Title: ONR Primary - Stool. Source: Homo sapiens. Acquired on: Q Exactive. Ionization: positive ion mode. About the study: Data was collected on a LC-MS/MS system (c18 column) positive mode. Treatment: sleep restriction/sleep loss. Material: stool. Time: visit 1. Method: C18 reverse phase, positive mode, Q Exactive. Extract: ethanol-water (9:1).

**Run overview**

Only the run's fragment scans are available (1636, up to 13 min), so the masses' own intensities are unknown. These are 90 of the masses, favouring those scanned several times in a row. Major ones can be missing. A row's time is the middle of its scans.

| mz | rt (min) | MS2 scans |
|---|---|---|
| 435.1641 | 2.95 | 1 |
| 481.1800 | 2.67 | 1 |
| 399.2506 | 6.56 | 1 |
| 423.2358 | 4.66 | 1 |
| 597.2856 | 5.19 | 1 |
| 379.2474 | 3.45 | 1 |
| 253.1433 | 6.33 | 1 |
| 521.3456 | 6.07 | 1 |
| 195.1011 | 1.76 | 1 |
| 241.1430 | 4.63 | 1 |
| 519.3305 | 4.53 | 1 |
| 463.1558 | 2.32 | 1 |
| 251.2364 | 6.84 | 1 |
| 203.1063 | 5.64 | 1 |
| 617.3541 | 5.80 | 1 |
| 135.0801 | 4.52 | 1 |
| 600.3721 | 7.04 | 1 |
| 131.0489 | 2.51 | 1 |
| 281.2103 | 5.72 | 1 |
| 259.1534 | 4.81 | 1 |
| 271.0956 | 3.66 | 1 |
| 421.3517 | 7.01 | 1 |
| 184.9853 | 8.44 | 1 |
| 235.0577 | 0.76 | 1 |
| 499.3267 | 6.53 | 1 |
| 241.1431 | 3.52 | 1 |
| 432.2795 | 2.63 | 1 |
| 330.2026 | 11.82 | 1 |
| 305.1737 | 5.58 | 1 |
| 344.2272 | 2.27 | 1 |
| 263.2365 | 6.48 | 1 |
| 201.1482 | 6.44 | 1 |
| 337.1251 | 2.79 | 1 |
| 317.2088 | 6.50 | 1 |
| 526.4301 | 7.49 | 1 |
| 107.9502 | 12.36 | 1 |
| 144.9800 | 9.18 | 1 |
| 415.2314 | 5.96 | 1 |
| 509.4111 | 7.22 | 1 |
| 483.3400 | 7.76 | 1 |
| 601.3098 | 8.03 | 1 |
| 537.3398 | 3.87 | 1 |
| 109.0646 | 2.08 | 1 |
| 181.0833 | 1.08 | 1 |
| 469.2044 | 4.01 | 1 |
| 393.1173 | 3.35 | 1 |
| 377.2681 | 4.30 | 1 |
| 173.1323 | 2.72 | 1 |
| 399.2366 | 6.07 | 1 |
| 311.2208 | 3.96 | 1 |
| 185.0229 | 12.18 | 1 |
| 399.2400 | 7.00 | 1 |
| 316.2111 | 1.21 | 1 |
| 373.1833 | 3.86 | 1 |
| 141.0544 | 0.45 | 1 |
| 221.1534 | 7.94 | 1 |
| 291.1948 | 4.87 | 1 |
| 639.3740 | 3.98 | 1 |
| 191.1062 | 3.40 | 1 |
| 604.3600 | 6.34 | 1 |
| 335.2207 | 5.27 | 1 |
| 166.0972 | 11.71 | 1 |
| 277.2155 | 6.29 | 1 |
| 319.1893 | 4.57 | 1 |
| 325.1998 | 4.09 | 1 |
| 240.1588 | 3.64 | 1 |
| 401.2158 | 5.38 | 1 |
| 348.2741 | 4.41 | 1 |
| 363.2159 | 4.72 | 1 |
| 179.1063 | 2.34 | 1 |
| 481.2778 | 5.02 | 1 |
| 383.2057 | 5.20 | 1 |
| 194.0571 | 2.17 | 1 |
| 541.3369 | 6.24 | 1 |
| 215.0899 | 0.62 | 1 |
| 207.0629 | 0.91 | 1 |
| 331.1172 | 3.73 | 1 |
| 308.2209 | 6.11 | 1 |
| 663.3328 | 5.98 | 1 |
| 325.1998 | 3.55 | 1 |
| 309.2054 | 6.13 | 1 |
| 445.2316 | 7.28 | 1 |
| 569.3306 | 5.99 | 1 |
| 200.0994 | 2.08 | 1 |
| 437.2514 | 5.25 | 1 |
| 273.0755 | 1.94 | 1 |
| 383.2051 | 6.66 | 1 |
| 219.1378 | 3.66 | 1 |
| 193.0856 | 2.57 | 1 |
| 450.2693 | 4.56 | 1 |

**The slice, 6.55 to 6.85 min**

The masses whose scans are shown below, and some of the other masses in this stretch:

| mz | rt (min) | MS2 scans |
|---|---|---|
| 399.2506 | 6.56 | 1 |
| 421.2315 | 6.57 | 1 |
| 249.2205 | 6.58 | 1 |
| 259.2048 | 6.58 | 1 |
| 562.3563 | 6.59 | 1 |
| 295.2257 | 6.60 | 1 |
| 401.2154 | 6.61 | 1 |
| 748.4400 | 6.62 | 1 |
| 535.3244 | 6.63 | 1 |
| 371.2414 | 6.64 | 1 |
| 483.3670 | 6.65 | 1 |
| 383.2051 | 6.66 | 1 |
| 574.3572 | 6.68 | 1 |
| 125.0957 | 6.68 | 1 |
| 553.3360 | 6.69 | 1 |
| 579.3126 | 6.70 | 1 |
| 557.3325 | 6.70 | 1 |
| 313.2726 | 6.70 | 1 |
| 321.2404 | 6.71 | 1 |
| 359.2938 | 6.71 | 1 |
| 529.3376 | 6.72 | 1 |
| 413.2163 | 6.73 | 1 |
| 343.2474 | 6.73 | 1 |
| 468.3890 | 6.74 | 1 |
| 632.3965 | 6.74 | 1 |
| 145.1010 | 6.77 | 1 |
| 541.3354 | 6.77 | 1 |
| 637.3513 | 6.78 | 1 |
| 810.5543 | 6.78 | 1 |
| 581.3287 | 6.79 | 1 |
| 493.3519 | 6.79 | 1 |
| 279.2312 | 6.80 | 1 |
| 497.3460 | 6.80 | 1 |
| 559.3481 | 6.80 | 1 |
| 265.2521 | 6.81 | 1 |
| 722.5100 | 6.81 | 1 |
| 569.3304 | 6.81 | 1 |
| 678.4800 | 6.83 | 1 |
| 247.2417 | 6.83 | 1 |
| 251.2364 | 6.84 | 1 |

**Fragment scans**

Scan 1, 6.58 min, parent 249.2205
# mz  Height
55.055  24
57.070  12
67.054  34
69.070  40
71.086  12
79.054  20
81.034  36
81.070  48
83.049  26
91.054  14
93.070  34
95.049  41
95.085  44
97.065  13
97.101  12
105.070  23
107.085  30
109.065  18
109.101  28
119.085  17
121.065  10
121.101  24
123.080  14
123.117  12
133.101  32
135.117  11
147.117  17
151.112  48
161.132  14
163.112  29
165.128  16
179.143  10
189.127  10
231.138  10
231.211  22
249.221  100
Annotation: Composition C17H29O+; not identified further.
Assigned peaks: 249.221 = precursor; 231.211 = C17H27+; 179.143 = C12H19O+; 165.128 = C11H17O+; 163.112 = C11H15O+; 161.132 = C12H17+; 151.112 = C10H15O+; 147.117 = C11H15+; 135.117 = C10H15+; 133.101 = C10H13+; 123.117 = C9H15+; 121.065 = C8H9O+; 119.085 = C9H11+; 109.101 = C8H13+; 109.065 = C7H9O+; 107.085 = C8H11+; 105.070 = C8H9+; 97.101 = C7H13+; 97.065 = C6H9O+; 95.085 = C7H11+; 95.049 = C6H7O+; 93.070 = C7H9+; 91.054 = C7H7+; 83.049 = C5H7O+; 81.070 = C6H9+; 81.034 = C5H5O+; 79.054 = C6H7+; 71.086 = C5H11+; 69.070 = C5H9+; 67.054 = C5H7+; 57.070 = C4H9+; 55.055 = C4H7+

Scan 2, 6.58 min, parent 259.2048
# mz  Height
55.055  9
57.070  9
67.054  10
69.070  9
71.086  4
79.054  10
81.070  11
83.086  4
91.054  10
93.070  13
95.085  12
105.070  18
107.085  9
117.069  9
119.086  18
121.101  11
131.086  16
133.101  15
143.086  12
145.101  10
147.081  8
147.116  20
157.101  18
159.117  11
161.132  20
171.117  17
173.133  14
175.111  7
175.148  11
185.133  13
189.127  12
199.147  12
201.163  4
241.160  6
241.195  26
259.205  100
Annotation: Composition C18H27O+; not identified further. Class: Fatty Acyls.
Assigned peaks: 259.205 = precursor; 241.195 = C18H25+; 201.163 = C15H21+; 199.147 = C15H19+; 189.127 = C13H17O+; 185.133 = C14H17+; 175.148 = C13H19+; 175.111 = C12H15O+; 173.133 = C13H17+; 171.117 = C13H15+; 161.132 = C12H17+; 159.117 = C12H15+; 157.101 = C12H13+; 147.116 = C11H15+; 147.081 = C10H11O+; 145.101 = C11H13+; 143.086 = C11H11+; 133.101 = C10H13+; 131.086 = C10H11+; 119.086 = C9H11+; 117.069 = C9H9+; 107.085 = C8H11+; 105.070 = C8H9+; 95.085 = C7H11+; 93.070 = C7H9+; 91.054 = C7H7+; 83.086 = C6H11+; 81.070 = C6H9+; 79.054 = C6H7+; 71.086 = C5H11+; 69.070 = C5H9+; 67.054 = C5H7+; 57.070 = C4H9+; 55.055 = C4H7+

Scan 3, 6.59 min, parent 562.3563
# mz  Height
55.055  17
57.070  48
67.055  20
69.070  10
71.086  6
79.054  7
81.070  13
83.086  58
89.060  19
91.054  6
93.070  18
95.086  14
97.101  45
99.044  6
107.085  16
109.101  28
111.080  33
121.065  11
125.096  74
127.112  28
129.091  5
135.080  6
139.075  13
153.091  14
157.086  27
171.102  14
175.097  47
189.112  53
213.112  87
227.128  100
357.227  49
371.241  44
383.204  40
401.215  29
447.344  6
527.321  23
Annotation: Tentative composition C28H52NO10+.
Assigned peaks: 527.321 = C28H47O9+; 357.227 = C19H33O6+; 227.128 = C12H19O4+; 213.112 = C11H17O4+; 189.112 = C9H17O4+; 175.097 = C8H15O4+; 171.102 = C9H15O3+; 157.086 = C8H13O3+; 153.091 = C9H13O2+; 139.075 = C8H11O2+; 129.091 = C7H13O2+; 127.112 = C8H15O+; 121.065 = C8H9O+; 111.080 = C7H11O+; 109.101 = C8H13+; 107.085 = C8H11+; 99.044 = C5H7O2+; 97.101 = C7H13+; 95.086 = C7H11+; 93.070 = C7H9+; 91.054 = C7H7+; 89.060 = C4H9O2+; 83.086 = C6H11+; 81.070 = C6H9+; 79.054 = C6H7+; 71.086 = C5H11+; 69.070 = C5H9+; 67.055 = C5H7+; 57.070 = C4H9+; 55.055 = C4H7+

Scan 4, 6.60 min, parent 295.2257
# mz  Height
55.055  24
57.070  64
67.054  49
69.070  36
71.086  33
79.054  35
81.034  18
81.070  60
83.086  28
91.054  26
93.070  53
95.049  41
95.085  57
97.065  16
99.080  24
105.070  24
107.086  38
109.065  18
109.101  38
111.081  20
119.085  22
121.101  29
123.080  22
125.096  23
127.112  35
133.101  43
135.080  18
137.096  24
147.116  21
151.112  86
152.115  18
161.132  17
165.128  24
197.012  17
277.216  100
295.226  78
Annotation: C18H31O3+; most likely C18H30O3 as [M+H]+. No structure assigned. Class: Fatty Acyls.
Assigned peaks: 295.226 = precursor; 277.216 = C18H29O2+; 165.128 = C11H17O+; 161.132 = C12H17+; 151.112 = C10H15O+; 147.116 = C11H15+; 137.096 = C9H13O+; 133.101 = C10H13+; 127.112 = C8H15O+; 119.085 = C9H11+; 111.081 = C7H11O+; 109.101 = C8H13+; 109.065 = C7H9O+; 107.086 = C8H11+; 105.070 = C8H9+; 99.080 = C6H11O+; 97.065 = C6H9O+; 95.085 = C7H11+; 95.049 = C6H7O+; 93.070 = C7H9+; 91.054 = C7H7+; 83.086 = C6H11+; 81.070 = C6H9+; 81.034 = C5H5O+; 79.054 = C6H7+; 71.086 = C5H11+; 69.070 = C5H9+; 67.054 = C5H7+; 57.070 = C4H9+; 55.055 = C4H7+

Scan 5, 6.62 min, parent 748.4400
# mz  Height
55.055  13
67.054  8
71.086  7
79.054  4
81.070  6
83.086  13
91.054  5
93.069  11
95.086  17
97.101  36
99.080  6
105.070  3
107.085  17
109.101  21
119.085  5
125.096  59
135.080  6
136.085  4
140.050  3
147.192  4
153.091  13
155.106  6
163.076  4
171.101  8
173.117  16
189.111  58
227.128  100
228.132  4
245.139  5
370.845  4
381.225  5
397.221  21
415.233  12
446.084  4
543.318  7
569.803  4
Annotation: Fragments with one fitting formula: 173.117 C9H17O3+, 171.101 C9H15O3+, 155.106 C9H15O2+, 109.101 C8H13+, 107.085 C8H11+, 99.080 C6H11O+, 97.101 C7H13+, 95.086 C7H11+, 83.086 C6H11+, 81.070 C6H9+, 71.086 C5H11+, 67.054 C5H7+, 55.055 C4H7+. Tentative formulas, best first: C44H62NO9+ 0.47; C37H67NO12P+ 0.09. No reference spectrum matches.

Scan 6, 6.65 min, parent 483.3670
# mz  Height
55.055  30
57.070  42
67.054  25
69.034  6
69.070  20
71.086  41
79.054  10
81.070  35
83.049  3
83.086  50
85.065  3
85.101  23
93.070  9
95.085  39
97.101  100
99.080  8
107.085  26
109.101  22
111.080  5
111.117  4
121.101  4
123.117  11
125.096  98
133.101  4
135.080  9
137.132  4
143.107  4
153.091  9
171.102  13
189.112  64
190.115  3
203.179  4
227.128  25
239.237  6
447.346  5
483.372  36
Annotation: Ion C28H51O6+; neutral C28H50O6, RDBE 4; structure open.
Assigned peaks: 483.372 = precursor; 447.346 = C28H47O4+; 239.237 = C16H31O+; 227.128 = C12H19O4+; 189.112 = C9H17O4+; 171.102 = C9H15O3+; 153.091 = C9H13O2+; 143.107 = C8H15O2+; 137.132 = C10H17+; 123.117 = C9H15+; 111.117 = C8H15+; 111.080 = C7H11O+; 109.101 = C8H13+; 107.085 = C8H11+; 99.080 = C6H11O+; 97.101 = C7H13+; 95.085 = C7H11+; 93.070 = C7H9+; 85.101 = C6H13+; 83.086 = C6H11+; 81.070 = C6H9+; 79.054 = C6H7+; 71.086 = C5H11+; 69.070 = C5H9+; 69.034 = C4H5O+; 67.054 = C5H7+; 57.070 = C4H9+; 55.055 = C4H7+

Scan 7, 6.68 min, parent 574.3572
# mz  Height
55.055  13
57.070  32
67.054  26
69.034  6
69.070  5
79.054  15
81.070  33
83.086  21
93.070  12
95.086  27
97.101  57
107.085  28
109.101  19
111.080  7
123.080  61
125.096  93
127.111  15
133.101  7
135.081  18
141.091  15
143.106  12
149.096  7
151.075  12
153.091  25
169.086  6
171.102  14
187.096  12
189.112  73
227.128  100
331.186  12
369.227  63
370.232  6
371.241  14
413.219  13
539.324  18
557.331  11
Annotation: Composition C29H52NO10+; not identified further.
Assigned peaks: 557.331 = C29H49O10+; 369.227 = C20H33O6+; 227.128 = C12H19O4+; 189.112 = C9H17O4+; 187.096 = C9H15O4+; 171.102 = C9H15O3+; 169.086 = C9H13O3+; 153.091 = C9H13O2+; 151.075 = C9H11O2+; 149.096 = C10H13O+; 143.106 = C8H15O2+; 141.091 = C8H13O2+; 133.101 = C10H13+; 127.111 = C8H15O+; 111.080 = C7H11O+; 109.101 = C8H13+; 107.085 = C8H11+; 97.101 = C7H13+; 95.086 = C7H11+; 93.070 = C7H9+; 83.086 = C6H11+; 81.070 = C6H9+; 79.054 = C6H7+; 69.070 = C5H9+; 69.034 = C4H5O+; 67.054 = C5H7+; 57.070 = C4H9+; 55.055 = C4H7+

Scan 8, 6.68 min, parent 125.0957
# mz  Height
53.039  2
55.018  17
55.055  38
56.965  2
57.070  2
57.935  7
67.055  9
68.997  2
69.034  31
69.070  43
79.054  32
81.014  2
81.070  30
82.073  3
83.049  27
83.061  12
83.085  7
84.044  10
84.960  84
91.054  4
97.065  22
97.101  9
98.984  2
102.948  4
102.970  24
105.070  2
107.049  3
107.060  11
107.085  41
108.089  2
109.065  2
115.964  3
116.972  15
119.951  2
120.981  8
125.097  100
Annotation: Tentative composition C8H13O+. Possibly formed in the source.
Assigned peaks: 107.085 = C8H11+; 97.101 = C7H13+; 97.065 = C6H9O+; 91.054 = C7H7+; 83.085 = C6H11+; 83.049 = C5H7O+; 81.070 = C6H9+; 79.054 = C6H7+; 69.070 = C5H9+; 69.034 = C4H5O+; 67.055 = C5H7+; 55.055 = C4H7+; 55.018 = C3H3O+

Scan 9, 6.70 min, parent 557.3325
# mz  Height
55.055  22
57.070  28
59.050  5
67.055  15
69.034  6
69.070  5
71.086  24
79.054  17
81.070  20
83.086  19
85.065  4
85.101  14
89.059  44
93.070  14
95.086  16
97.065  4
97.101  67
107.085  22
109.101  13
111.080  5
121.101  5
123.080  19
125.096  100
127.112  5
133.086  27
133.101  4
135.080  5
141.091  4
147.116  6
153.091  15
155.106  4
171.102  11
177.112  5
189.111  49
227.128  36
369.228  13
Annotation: Composition C29H49O10+; not identified further.
Assigned peaks: 369.228 = C20H33O6+; 227.128 = C12H19O4+; 189.111 = C9H17O4+; 177.112 = C8H17O4+; 171.102 = C9H15O3+; 155.106 = C9H15O2+; 153.091 = C9H13O2+; 147.116 = C11H15+; 141.091 = C8H13O2+; 133.086 = C6H13O3+; 127.112 = C8H15O+; 111.080 = C7H11O+; 109.101 = C8H13+; 107.085 = C8H11+; 97.101 = C7H13+; 97.065 = C6H9O+; 95.086 = C7H11+; 93.070 = C7H9+; 89.059 = C4H9O2+; 85.101 = C6H13+; 85.065 = C5H9O+; 83.086 = C6H11+; 81.070 = C6H9+; 79.054 = C6H7+; 71.086 = C5H11+; 69.070 = C5H9+; 69.034 = C4H5O+; 67.055 = C5H7+; 59.050 = C3H7O+; 57.070 = C4H9+; 55.055 = C4H7+

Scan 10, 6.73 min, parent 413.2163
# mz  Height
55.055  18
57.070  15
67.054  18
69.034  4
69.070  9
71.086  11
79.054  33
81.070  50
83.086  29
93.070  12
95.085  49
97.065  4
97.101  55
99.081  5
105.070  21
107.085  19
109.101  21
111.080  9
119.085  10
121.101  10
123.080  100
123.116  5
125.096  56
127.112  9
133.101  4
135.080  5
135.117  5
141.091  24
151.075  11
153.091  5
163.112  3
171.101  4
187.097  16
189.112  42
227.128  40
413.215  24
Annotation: Tentative formulas, best first: C21H33O8+ 0.87. The first would be C21H32O8 as [M+H]+. Under C21H33O8+: assigned product ions: 227.128 C12H19O4+, 189.112 C9H17O4+, 187.097 C9H15O4+, 153.091 C9H13O2+, 151.075 C9H11O2+, 141.091 C8H13O2+, 135.117 C10H15+, 127.112 C8H15O+, 123.116 C9H15+, 119.085 C9H11+, 111.080 C7H11O+, 109.101 C8H13+, 107.085 C8H11+, 105.070 C8H9+, 99.081 C6H11O+, 97.101 C7H13+, 97.065 C6H9O+, 95.085 C7H11+, 93.070 C7H9+, 83.086 C6H11+, 81.070 C6H9+, 79.054 C6H7+, 71.086 C5H11+, 69.070 C5H9+, 67.054 C5H7+, 57.070 C4H9+, 55.055 C4H7+. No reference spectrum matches.

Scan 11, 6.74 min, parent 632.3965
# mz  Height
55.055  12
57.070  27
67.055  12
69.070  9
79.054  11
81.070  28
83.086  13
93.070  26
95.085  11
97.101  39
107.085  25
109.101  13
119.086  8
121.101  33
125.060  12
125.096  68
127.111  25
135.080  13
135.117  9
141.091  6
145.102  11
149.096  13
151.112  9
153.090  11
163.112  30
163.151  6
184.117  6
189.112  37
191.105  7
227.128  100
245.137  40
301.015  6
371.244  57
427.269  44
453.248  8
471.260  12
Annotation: Tentative composition C32H58NO11+.
Assigned peaks: 471.260 = C24H39O9+; 427.269 = C23H39O7+; 227.128 = C12H19O4+; 189.112 = C9H17O4+; 163.112 = C11H15O+; 153.090 = C9H13O2+; 151.112 = C10H15O+; 149.096 = C10H13O+; 145.102 = C11H13+; 141.091 = C8H13O2+; 135.117 = C10H15+; 127.111 = C8H15O+; 125.060 = C7H9O2+; 119.086 = C9H11+; 109.101 = C8H13+; 107.085 = C8H11+; 97.101 = C7H13+; 95.085 = C7H11+; 93.070 = C7H9+; 83.086 = C6H11+; 81.070 = C6H9+; 79.054 = C6H7+; 69.070 = C5H9+; 67.055 = C5H7+; 57.070 = C4H9+; 55.055 = C4H7+

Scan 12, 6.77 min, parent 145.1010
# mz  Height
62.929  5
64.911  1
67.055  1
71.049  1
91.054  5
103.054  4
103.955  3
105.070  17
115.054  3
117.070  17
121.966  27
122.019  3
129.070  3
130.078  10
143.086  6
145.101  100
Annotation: Composition C11H13+; not identified further.
Assigned peaks: 145.101 = precursor; 130.078 = C10H10+•; 129.070 = C10H9+; 117.070 = C9H9+; 115.054 = C9H7+; 105.070 = C8H9+; 103.054 = C8H7+; 91.054 = C7H7+

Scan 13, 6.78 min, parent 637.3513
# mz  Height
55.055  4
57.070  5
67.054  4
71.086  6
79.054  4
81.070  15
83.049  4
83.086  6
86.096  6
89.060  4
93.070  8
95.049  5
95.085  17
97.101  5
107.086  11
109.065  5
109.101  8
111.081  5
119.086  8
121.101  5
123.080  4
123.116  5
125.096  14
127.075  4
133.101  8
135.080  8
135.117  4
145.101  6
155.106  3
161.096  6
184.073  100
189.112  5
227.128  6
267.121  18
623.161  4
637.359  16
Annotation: Fragments with one fitting formula: 145.101 C11H13+, 133.101 C10H13+, 119.086 C9H11+, 109.101 C8H13+, 107.086 C8H11+, 95.085 C7H11+, 93.070 C7H9+, 86.096 C5H12N+, 83.086 C6H11+, 81.070 C6H9+, 71.086 C5H11+. No formula scored well. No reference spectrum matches.

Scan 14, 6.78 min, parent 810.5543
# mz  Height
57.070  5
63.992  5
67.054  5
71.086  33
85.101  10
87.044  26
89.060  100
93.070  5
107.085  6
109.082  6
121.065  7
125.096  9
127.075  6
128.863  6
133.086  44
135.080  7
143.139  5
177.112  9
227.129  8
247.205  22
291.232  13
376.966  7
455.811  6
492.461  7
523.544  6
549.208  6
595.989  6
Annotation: C41H80NO14+; most likely C41H76O14 as [M+NH4]+. No structure assigned. Class: Phenol ethers.
Candidates for C41H76O14 [M+NH4]+, with the chance of each: 44% CCCCCCCCCc1ccc(OCCOCCOCCOCCOCCOCCOCCOCCOCCOCCOCCOCCOCCO)cc1; 4% CCCCCC(C)(CC)c1ccc(OCCOCCOCCOCCOCCOCCOCCOCCOCCOCCOCCOCCOCCO)cc1; 4% CCCCCCC(C)(C)c1ccc(OCCOCCOCCOCCOCCOCCOCCOCCOCCOCCOCCOCCOCCO)cc1; 3% CCC(C)CCC(CC)c1ccc(OCCOCCOCCOCCOCCOCCOCCOCCOCCOCCOCCOCCOCCO)cc1; 45% other
Assigned peaks: 523.544 = C35H71O2+; 291.232 = C19H31O2+; 247.205 = C17H27O+; 177.112 = C8H17O4+; 133.086 = C6H13O3+; 127.075 = C7H11O2+; 121.065 = C8H9O+; 107.085 = C8H11+; 93.070 = C7H9+; 89.060 = C4H9O2+; 87.044 = C4H7O2+; 85.101 = C6H13+; 71.086 = C5H11+; 67.054 = C5H7+; 57.070 = C4H9+

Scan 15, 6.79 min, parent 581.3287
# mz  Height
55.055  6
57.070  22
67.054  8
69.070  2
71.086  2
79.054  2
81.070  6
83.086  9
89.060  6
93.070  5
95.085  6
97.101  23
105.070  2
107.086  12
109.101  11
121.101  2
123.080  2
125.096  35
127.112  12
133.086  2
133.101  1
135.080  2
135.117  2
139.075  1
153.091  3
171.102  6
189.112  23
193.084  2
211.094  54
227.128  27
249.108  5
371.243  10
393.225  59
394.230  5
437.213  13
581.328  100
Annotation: Tentative composition C29H50NaO10+.
Assigned peaks: 581.328 = precursor; 437.213 = C21H34NaO8+; 393.225 = C20H34NaO6+; 371.243 = C20H35O6+; 227.128 = C12H19O4+; 211.094 = C9H16NaO4+; 193.084 = C9H14NaO3+; 189.112 = C9H17O4+; 171.102 = C9H15O3+; 153.091 = C9H13O2+; 127.112 = C8H15O+; 109.101 = C8H13+; 107.086 = C8H11+; 97.101 = C7H13+; 95.085 = C7H11+; 93.070 = C7H9+; 89.060 = C4H9O2+; 83.086 = C6H11+; 81.070 = C6H9+; 79.054 = C6H7+; 71.086 = C5H11+; 69.070 = C5H9+; 67.054 = C5H7+; 57.070 = C4H9+; 55.055 = C4H7+

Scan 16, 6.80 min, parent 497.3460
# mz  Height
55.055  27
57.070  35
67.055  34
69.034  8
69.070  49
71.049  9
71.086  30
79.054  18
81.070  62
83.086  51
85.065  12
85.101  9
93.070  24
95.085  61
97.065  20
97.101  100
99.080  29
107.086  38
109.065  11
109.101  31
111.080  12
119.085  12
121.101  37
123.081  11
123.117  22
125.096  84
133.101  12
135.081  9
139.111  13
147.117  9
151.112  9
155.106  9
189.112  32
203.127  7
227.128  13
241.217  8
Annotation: Best formula C28H48O7 as [M+H]+; not identified further.
Assigned peaks: 241.217 = C15H29O2+; 227.128 = C12H19O4+; 203.127 = C10H19O4+; 189.112 = C9H17O4+; 155.106 = C9H15O2+; 151.112 = C10H15O+; 147.117 = C11H15+; 139.111 = C9H15O+; 133.101 = C10H13+; 123.117 = C9H15+; 119.085 = C9H11+; 111.080 = C7H11O+; 109.101 = C8H13+; 109.065 = C7H9O+; 107.086 = C8H11+; 99.080 = C6H11O+; 97.101 = C7H13+; 97.065 = C6H9O+; 95.085 = C7H11+; 93.070 = C7H9+; 85.101 = C6H13+; 85.065 = C5H9O+; 83.086 = C6H11+; 81.070 = C6H9+; 79.054 = C6H7+; 71.086 = C5H11+; 71.049 = C4H7O+; 69.070 = C5H9+; 69.034 = C4H5O+; 67.055 = C5H7+; 57.070 = C4H9+; 55.055 = C4H7+

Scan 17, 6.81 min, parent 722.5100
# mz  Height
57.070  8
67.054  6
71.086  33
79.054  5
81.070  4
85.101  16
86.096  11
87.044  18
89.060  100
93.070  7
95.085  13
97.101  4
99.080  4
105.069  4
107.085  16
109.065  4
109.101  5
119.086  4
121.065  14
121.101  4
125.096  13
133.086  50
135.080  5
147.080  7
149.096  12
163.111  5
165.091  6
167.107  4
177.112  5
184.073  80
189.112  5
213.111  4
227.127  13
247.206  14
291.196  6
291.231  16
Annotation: Tentative composition C41H73NO7P+. This spectrum alone may not be enough to confirm it.
Assigned peaks: 291.231 = C19H31O2+; 247.206 = C17H27O+; 227.127 = C12H19O4+; 189.112 = C9H17O4+; 184.073 = C5H15NO4P+; 167.107 = C10H15O2+; 165.091 = C10H13O2+; 163.111 = C11H15O+; 149.096 = C10H13O+; 147.080 = C10H11O+; 121.065 = C8H9O+; 109.101 = C8H13+; 109.065 = C7H9O+; 107.085 = C8H11+; 105.069 = C8H9+; 97.101 = C7H13+; 95.085 = C7H11+; 93.070 = C7H9+; 87.044 = C4H7O2+; 86.096 = C5H12N+; 85.101 = C6H13+; 81.070 = C6H9+; 79.054 = C6H7+; 71.086 = C5H11+; 67.054 = C5H7+; 57.070 = C4H9+

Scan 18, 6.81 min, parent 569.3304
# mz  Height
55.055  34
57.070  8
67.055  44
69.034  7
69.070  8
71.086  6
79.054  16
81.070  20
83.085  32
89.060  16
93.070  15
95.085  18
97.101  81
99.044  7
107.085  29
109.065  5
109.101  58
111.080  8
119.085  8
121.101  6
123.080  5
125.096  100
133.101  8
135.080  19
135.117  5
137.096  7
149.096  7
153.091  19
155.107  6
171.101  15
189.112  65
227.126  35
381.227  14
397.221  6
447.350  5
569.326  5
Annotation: Tentative formulas, best first: C30H49O10+ 0.85. Under C30H49O10+: fragments: 397.221 C21H33O7+, 381.227 C21H33O6+, 189.112 C9H17O4+, 171.101 C9H15O3+, 155.107 C9H15O2+, 153.091 C9H13O2+, 149.096 C10H13O+, 137.096 C9H13O+, 135.117 C10H15+, 133.101 C10H13+, 119.085 C9H11+, 111.080 C7H11O+, 109.101 C8H13+, 109.065 C7H9O+, 107.085 C8H11+, 99.044 C5H7O2+, 97.101 C7H13+, 95.085 C7H11+, 93.070 C7H9+, 89.060 C4H9O2+, 83.085 C6H11+, 81.070 C6H9+, 79.054 C6H7+, 71.086 C5H11+, 69.070 C5H9+, 69.034 C4H5O+, 67.055 C5H7+, 57.070 C4H9+, 55.055 C4H7+. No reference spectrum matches.

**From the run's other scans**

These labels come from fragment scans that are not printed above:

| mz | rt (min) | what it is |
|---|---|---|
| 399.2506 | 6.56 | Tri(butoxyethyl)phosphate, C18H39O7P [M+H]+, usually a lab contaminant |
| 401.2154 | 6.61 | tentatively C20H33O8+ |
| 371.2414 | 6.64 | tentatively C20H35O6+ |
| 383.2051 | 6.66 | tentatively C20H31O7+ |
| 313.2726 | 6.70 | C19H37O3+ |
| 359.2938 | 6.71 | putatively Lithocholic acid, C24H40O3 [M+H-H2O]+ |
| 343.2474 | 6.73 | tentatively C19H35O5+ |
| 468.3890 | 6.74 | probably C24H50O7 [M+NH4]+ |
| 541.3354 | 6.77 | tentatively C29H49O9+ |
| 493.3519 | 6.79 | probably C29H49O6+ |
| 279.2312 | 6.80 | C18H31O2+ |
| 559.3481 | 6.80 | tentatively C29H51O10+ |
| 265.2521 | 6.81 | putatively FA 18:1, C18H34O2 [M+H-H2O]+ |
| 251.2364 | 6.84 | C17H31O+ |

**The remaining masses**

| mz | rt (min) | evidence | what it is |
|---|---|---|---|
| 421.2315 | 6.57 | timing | probably [M+Na]+ of the molecule that gives 399.2506 (Tri(butoxyethyl)phosphate), usually a lab contaminant |
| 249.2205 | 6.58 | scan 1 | C17H29O+ |
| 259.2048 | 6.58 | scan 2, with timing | probably [M+H-2H2O]+ of the molecule that gives 295.2257 (C18H30O3) |
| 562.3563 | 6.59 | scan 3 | tentatively C28H52NO10+ |
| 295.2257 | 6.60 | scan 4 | probably C18H30O3 [M+H]+ |
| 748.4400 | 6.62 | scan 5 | unknown |
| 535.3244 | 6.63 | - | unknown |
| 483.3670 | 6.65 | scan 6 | C28H51O6+ |
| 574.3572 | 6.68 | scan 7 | C29H52NO10+ |
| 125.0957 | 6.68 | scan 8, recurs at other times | tentatively C8H13O+ (perhaps background, or a peak's tail) |
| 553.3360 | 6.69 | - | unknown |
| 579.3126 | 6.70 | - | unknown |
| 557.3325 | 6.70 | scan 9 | C29H49O10+ |
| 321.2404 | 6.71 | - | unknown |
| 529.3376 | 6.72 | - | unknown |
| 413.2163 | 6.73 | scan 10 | unknown |
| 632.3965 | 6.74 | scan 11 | tentatively C32H58NO11+ |
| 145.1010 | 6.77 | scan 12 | C11H13+ |
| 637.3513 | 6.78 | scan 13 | unknown |
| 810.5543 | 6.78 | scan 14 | probably C41H76O14 [M+NH4]+ |
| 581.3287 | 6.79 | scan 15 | tentatively C29H50NaO10+ |
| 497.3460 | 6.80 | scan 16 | probably C28H48O7 [M+H]+ |
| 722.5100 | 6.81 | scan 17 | tentatively C41H73NO7P+ |
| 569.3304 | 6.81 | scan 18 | unknown |
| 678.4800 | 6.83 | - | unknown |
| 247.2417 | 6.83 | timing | probably [M+H-2H2O]+ of the molecule that gives 265.2521 (putatively FA 18:1) |

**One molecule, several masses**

- At 6.56 min, 2 masses probably come from one molecule, Tri(butoxyethyl)phosphate (C18H39O7P), usually a lab contaminant: 399.2506 [M+H]+ and 421.2315 [M+Na]+.
- At 6.60 min, 2 masses probably come from one molecule, C18H30O3: 295.2257 [M+H]+ and 259.2048 [M+H-2H2O]+.
- At 6.81 min, 2 masses probably come from one molecule, putatively FA 18:1 (C18H34O2): 265.2521 [M+H-H2O]+ and 247.2417 [M+H-2H2O]+.